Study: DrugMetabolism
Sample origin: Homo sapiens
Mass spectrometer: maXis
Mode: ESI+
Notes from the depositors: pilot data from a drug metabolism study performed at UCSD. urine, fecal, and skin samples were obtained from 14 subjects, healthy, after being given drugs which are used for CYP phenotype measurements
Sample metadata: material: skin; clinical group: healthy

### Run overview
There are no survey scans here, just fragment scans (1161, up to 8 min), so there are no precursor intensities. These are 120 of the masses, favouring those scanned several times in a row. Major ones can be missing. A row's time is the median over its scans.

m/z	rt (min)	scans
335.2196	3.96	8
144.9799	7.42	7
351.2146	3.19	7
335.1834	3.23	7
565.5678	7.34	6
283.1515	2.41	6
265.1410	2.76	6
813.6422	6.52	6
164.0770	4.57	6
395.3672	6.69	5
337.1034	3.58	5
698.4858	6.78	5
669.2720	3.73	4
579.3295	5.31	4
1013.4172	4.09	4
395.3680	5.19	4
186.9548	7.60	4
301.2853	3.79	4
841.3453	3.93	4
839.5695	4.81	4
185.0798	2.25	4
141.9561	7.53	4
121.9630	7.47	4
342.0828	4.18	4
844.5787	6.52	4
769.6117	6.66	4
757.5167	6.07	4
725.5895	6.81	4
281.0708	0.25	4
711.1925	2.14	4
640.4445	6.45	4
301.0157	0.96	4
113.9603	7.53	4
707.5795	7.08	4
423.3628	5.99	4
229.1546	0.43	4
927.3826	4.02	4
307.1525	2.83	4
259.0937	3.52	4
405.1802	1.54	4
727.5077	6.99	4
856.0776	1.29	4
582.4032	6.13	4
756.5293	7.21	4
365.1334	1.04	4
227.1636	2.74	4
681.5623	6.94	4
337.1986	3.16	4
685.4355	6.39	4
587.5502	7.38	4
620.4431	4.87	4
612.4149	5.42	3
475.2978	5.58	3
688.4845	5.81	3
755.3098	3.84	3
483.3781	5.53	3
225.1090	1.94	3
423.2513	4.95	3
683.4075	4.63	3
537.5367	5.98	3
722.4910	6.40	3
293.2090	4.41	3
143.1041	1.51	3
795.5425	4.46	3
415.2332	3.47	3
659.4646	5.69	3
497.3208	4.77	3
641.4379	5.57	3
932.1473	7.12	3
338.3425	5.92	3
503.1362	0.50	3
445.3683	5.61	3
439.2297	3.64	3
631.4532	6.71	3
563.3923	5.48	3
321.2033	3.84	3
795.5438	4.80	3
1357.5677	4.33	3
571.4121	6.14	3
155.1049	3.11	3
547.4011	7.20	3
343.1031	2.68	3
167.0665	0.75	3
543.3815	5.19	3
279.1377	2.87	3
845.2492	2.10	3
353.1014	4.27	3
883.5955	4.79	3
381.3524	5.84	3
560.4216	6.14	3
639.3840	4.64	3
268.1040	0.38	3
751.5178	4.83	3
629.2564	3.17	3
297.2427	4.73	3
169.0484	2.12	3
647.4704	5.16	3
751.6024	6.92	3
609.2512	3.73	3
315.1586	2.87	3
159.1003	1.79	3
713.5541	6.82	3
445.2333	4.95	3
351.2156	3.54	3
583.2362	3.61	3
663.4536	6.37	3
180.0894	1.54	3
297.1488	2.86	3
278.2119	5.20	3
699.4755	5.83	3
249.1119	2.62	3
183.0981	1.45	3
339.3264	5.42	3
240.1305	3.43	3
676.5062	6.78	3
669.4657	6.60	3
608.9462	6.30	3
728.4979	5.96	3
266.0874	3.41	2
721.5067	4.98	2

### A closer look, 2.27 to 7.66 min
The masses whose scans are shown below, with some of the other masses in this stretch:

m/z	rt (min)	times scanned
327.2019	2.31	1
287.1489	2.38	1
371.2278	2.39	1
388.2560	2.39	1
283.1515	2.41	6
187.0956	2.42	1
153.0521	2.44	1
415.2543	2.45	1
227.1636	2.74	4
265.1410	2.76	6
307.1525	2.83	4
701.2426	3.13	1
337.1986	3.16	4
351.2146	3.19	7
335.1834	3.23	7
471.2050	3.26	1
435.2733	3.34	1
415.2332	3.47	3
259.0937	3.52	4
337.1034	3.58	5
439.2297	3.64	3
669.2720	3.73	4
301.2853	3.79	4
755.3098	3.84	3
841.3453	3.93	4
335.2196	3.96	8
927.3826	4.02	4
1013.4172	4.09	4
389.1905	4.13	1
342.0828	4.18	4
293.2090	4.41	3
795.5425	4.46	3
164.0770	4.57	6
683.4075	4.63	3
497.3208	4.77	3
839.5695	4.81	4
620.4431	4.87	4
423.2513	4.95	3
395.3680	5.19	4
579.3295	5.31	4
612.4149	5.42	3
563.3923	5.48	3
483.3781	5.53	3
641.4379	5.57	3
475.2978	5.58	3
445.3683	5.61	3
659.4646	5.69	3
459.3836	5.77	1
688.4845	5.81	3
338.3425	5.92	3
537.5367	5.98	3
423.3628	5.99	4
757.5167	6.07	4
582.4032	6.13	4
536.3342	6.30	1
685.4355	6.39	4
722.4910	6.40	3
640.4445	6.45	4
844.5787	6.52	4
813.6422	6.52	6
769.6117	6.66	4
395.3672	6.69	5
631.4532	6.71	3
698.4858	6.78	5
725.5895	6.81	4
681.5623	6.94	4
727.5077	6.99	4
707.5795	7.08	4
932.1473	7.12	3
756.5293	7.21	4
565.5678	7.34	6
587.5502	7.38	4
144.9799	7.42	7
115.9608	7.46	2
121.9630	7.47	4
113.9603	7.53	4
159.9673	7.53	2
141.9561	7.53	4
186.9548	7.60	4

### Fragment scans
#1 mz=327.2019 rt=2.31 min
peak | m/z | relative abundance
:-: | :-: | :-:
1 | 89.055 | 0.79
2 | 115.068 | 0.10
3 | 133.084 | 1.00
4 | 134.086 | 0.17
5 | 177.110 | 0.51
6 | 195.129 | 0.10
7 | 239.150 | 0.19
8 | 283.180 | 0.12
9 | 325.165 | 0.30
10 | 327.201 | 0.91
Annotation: [M+H]+ of C14H30O8; best candidate, uncertain: heptaethylene glycol, OCCOCCOCCOCCOCCOCCOCCO. Likely class: Organooxygen compounds.
Possible structures for C14H30O8 [M+H]+ (probability):
  heptaethylene glycol, OCCOCCOCCOCCOCCOCCOCCO, p=58%
  other, p=42%
Annotated peaks:
  133.084 C6H13O3+ (loss of C8H18O5)
  177.110 C8H17O4+ (loss of C6H14O4)
  239.150 C10H23O6+ (loss of C4H8O2)
  327.201 C14H31O8+ precursor

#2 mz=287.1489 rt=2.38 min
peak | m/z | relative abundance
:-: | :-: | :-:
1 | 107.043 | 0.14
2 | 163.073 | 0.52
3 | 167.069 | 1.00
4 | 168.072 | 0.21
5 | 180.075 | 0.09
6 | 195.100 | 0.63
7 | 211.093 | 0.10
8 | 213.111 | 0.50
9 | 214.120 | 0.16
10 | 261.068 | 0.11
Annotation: Best ion formula, uncertain: C14H23O6+.
Possible structures for C14H22O6 [M+H]+ (probability):
  CCOC(=O)C1C(=O)CC(C)(O)C(C(=O)OCC)C1C, p=9%
  2,4-bis(ethoxycarbonyl)-2-methylhept-4-enoic acid, CCC=C(CC(C)(C(=O)O)C(=O)OCC)C(=O)OCC, p=4%
  COc1cc(CCCO)cc(OC)c1OC(CO)CO, p=4%
  other, p=83%
Annotated peaks:
  167.069 C9H11O3+ (loss of C5H12O3)
  195.100 C11H15O3+ (loss of C3H8O3)
  211.093 C11H15O4+ (loss of C3H8O2)
  213.111 C11H17O4+ (loss of C3H6O2)

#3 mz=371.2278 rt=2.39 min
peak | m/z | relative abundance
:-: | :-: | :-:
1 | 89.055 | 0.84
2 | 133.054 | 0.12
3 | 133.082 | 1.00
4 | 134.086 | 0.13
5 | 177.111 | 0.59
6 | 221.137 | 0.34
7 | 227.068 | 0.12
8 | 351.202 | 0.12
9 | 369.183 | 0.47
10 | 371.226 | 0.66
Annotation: Ion formula C16H35O9+; adduct and structure open. Some main peaks are unassigned, so the spectrum may be mixed.

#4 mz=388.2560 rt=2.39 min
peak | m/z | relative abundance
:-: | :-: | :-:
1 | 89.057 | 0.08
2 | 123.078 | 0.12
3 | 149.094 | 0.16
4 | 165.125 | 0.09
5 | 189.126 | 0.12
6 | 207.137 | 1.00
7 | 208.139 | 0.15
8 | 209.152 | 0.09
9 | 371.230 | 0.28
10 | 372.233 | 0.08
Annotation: [M+NH4]+ of C16H34O9, probably Octaethylene glycol, OCCOCCOCCOCCOCCOCCOCCOCCO. This scan alone may not settle the call.
Possible structures for C16H34O9 [M+NH4]+ (probability):
  Octaethylene glycol, OCCOCCOCCOCCOCCOCCOCCOCCO, p=83%
  other, p=17%
Annotated peaks:
  149.094 C10H13O+
  165.125 C11H17O+
  189.126 C13H17O+
  207.137 C13H19O2+
  209.152 C13H21O2+
  371.230 C16H35O9+ (loss of NH3)

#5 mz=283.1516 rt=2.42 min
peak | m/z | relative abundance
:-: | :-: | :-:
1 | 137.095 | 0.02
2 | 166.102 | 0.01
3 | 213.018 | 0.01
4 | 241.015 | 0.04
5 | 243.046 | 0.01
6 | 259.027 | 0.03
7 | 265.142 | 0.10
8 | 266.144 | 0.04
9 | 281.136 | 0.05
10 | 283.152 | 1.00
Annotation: Best ion formula, uncertain: C15H23O5+. This scan alone may not settle the call.

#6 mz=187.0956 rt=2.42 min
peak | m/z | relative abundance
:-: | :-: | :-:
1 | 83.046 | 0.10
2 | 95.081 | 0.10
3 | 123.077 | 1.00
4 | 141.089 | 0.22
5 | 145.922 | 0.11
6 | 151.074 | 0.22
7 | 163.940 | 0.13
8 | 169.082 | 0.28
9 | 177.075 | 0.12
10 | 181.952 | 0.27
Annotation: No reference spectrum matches. Formula: undetermined. Losses from the precursor: 2 H2O to 151.074, CH2O2 to 141.089.

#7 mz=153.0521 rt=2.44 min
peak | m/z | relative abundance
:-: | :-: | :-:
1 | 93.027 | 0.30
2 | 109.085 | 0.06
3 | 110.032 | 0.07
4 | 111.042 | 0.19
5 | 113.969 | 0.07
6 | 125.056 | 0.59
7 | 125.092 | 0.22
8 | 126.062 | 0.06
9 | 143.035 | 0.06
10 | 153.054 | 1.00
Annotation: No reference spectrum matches. Formula: undetermined. Losses from the precursor: CO to 125.056, C2H2O to 111.042.

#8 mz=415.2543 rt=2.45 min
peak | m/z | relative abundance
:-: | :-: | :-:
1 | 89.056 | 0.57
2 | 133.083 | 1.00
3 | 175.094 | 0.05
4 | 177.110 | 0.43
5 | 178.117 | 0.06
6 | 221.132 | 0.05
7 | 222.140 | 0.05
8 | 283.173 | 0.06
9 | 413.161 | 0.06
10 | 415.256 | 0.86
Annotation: Ion formula C18H39O10+; adduct and structure open. This scan alone may not settle the call. Some main peaks are unassigned, so the spectrum may be mixed.

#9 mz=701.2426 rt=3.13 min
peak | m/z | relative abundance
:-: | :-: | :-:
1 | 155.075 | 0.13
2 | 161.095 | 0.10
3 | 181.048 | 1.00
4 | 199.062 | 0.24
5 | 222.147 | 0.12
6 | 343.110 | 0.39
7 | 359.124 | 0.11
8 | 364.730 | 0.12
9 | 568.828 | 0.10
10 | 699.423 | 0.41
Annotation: C35H41O15+; most likely C35H40O15 as [M+H]+. No structure assigned. This scan alone may not settle the call.
Possible structures for C35H40O15 [M+H]+ (probability):
  COc1cc(C2OCC3C(c4ccc(OC5OC(COC(=O)c6cc(OC)c(O)c(OC)c6)C(O)C(O)C5O)c(OC)c4)OCC23)ccc1O (in silico), p=13%
  other, p=87%
Annotated peaks:
  161.095 C11H13O+
  181.048 C9H9O4+
  343.110 C26H15O+
  359.124 C23H19O4+

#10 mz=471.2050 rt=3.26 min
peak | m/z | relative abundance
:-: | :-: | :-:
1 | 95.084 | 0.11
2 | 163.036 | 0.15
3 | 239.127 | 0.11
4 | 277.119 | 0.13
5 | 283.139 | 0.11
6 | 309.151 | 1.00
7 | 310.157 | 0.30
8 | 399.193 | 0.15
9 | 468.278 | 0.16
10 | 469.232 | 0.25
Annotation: Best ion formula, uncertain: C26H31O8+. This scan alone may not settle the call.

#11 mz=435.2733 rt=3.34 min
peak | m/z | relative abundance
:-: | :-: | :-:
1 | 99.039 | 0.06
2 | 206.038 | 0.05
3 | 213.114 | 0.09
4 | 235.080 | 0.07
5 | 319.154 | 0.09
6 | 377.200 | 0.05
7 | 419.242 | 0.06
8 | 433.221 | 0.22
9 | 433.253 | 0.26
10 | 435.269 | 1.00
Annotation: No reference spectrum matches. Formula: undetermined.

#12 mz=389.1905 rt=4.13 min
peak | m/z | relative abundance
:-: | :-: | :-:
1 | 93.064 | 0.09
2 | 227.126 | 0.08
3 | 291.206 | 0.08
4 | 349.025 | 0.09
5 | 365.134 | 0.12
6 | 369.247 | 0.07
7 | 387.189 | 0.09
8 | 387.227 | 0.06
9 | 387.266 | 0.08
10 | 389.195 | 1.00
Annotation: Best ion formula, uncertain: C20H30NaO6+. This scan alone may not settle the call.

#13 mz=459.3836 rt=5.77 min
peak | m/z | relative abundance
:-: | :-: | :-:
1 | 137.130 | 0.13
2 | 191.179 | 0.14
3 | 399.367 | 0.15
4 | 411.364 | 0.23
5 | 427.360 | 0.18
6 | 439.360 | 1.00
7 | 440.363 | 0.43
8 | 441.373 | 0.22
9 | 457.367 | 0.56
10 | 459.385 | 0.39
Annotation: Best ion formula, uncertain: C30H51O3+.

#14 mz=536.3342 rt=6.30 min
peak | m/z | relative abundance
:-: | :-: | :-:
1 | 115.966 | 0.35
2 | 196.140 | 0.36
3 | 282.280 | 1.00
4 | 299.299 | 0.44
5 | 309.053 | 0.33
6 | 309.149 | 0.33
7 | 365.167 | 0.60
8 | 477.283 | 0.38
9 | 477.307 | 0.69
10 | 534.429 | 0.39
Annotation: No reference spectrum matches. Formula: undetermined.

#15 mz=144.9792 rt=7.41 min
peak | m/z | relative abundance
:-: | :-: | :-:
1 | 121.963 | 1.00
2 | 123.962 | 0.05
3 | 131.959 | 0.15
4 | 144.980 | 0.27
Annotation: Likely inorganic or metal-containing ion. This scan alone may not settle the call.

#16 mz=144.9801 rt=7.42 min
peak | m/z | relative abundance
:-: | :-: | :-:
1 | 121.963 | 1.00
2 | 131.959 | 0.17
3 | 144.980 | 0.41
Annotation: Likely inorganic or metal-containing ion. This scan alone may not settle the call.

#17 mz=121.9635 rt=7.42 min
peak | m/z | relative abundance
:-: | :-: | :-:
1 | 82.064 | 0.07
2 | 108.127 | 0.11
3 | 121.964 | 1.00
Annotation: Likely inorganic or metal-containing ion. This scan alone may not settle the call.

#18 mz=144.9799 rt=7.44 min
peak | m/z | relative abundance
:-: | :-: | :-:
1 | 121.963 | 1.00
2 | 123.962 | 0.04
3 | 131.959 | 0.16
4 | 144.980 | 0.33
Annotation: Likely inorganic or metal-containing ion. This scan alone may not settle the call.

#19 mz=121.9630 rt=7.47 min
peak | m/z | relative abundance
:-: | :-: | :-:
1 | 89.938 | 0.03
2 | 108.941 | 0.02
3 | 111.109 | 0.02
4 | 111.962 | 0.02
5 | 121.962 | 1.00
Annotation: Likely inorganic or metal-containing ion. This scan alone may not settle the call.

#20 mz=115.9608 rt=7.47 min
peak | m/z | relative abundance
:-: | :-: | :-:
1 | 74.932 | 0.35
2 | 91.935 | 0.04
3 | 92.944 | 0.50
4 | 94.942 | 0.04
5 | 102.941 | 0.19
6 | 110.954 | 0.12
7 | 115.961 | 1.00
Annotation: Likely inorganic or metal-containing ion. This scan alone may not settle the call.

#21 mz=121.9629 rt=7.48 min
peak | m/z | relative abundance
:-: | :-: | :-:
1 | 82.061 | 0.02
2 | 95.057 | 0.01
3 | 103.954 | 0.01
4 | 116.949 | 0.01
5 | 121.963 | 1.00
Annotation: Likely inorganic or metal-containing ion. This scan alone may not settle the call.

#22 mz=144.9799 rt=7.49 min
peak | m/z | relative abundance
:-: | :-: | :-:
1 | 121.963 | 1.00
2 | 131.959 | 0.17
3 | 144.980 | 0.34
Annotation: Likely inorganic or metal-containing ion. This scan alone may not settle the call.

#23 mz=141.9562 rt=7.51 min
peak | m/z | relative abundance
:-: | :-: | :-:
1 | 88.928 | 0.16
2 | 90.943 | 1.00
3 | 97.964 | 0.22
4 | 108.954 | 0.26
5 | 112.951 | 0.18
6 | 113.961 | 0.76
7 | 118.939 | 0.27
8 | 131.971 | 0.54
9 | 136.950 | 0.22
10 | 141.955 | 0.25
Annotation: Likely inorganic or metal-containing ion.

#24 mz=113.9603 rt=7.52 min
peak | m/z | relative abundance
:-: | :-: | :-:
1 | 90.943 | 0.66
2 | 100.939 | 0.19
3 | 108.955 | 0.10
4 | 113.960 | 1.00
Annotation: Likely inorganic or metal-containing ion.

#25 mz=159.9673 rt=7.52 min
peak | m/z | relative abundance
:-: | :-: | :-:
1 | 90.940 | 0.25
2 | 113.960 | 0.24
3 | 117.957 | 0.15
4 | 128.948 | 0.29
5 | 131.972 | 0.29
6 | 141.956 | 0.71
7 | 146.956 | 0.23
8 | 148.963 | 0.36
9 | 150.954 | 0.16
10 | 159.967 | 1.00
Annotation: Likely inorganic or metal-containing ion. This scan alone may not settle the call.

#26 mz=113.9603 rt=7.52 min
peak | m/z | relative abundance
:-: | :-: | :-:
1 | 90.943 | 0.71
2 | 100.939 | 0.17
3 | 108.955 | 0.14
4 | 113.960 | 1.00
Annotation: Likely inorganic or metal-containing ion.

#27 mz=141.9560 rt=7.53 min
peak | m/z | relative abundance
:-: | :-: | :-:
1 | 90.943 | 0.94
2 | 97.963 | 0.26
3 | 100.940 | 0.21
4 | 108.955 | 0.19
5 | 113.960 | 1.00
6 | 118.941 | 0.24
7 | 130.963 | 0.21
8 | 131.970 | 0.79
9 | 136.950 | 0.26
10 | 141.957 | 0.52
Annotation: Likely inorganic or metal-containing ion.

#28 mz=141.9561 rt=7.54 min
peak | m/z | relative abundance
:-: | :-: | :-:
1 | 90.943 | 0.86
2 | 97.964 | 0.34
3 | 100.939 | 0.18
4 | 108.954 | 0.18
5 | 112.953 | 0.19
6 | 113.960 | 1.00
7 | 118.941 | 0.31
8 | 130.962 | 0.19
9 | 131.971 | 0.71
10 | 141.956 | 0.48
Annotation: Likely inorganic or metal-containing ion.

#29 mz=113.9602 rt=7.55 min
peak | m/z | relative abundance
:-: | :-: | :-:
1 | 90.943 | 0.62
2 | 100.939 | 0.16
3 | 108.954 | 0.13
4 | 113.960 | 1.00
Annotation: Likely inorganic or metal-containing ion.

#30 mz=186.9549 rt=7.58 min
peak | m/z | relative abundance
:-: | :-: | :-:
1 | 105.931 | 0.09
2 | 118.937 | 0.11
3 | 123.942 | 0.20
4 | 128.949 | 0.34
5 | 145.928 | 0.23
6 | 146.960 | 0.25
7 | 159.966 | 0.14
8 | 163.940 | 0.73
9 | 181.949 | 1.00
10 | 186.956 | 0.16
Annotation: Likely inorganic or metal-containing ion.

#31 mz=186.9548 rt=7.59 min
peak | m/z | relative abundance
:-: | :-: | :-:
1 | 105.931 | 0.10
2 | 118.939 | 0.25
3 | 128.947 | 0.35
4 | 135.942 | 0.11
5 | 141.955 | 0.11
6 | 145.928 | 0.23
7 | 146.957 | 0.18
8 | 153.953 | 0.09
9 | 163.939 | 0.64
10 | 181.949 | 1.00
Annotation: Likely inorganic or metal-containing ion.

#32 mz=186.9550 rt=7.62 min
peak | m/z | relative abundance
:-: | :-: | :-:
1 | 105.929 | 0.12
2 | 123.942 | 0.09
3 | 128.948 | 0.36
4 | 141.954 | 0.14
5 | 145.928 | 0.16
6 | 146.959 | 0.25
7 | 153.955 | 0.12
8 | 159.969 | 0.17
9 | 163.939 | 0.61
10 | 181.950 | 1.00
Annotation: Likely inorganic or metal-containing ion.

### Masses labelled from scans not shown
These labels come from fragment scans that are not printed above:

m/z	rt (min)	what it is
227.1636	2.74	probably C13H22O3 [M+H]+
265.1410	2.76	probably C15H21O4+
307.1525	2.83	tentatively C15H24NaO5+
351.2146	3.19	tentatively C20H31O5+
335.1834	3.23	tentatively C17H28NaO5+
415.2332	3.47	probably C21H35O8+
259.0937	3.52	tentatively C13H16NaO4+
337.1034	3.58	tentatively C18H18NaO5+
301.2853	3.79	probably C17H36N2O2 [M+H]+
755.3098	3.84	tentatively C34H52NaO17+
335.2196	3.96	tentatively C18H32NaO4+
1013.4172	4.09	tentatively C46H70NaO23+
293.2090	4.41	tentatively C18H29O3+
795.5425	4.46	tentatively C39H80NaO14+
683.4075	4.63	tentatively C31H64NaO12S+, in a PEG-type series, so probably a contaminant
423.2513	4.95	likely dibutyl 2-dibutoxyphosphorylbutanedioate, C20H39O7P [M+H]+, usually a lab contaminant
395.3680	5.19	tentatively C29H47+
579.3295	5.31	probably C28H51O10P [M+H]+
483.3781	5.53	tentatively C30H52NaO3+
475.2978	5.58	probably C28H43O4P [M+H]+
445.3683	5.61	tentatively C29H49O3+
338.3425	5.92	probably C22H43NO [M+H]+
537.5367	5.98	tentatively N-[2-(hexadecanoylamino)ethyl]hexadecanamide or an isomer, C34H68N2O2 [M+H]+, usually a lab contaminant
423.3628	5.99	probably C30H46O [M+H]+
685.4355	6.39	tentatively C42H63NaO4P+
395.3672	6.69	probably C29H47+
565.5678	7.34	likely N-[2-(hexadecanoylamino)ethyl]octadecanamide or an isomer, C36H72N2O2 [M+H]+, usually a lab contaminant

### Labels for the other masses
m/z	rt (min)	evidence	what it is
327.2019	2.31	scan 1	tentatively heptaethylene glycol, C14H30O8 [M+H]+, usually a lab contaminant
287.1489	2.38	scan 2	tentatively C14H23O6+
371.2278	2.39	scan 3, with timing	probably [M+H]+ of the molecule that gives 388.2560 (likely Octaethylene glycol), usually a lab contaminant
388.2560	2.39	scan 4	likely Octaethylene glycol, C16H34O9 [M+NH4]+, usually a lab contaminant
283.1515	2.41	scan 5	tentatively C15H23O5+
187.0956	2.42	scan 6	unlabelled
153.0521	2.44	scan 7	unlabelled
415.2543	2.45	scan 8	probably C18H39O10+ (the spectrum may be mixed), in a PEG-type series, so probably a contaminant
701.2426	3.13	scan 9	probably C35H40O15 [M+H]+
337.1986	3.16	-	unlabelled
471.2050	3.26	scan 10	tentatively C26H31O8+
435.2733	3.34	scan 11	unlabelled
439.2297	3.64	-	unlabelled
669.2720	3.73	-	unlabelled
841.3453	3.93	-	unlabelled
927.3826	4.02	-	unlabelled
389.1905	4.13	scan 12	tentatively C20H30NaO6+
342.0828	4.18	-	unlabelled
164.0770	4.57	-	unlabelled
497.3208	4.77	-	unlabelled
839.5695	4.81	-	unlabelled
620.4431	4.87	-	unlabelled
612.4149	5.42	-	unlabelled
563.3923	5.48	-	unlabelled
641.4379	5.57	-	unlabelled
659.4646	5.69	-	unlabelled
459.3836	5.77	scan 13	tentatively C30H51O3+
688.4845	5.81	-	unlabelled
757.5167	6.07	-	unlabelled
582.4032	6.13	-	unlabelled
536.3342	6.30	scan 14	unlabelled
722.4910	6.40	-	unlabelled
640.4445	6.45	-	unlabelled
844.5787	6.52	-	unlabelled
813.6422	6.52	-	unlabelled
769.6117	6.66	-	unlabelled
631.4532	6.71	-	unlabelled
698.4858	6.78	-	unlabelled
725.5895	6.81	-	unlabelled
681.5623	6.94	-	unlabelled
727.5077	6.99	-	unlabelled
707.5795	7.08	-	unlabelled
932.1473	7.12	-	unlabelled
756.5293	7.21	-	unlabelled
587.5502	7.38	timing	probably [M+Na]+ of the molecule that gives 565.5678 (likely N-[2-(hexadecanoylamino)ethyl]octadecanamide or an isomer), usually a lab contaminant
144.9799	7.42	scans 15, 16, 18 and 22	probably an inorganic or metal-containing ion
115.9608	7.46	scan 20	probably an inorganic or metal-containing ion
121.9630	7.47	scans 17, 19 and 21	probably an inorganic or metal-containing ion
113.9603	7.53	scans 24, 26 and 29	probably an inorganic or metal-containing ion
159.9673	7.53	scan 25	probably an inorganic or metal-containing ion
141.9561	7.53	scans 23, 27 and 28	probably an inorganic or metal-containing ion
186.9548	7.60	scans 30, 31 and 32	probably an inorganic or metal-containing ion

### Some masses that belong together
- At 2.39 min, 2 masses probably come from one molecule, likely Octaethylene glycol (C16H34O9), usually a lab contaminant: 388.2560 [M+NH4]+ and 371.2278 [M+H]+.
- At 7.34 min, 2 masses probably come from one molecule, likely N-[2-(hexadecanoylamino)ethyl]octadecanamide or an isomer (C36H72N2O2), usually a lab contaminant: 565.5678 [M+H]+ and 587.5502 [M+Na]+.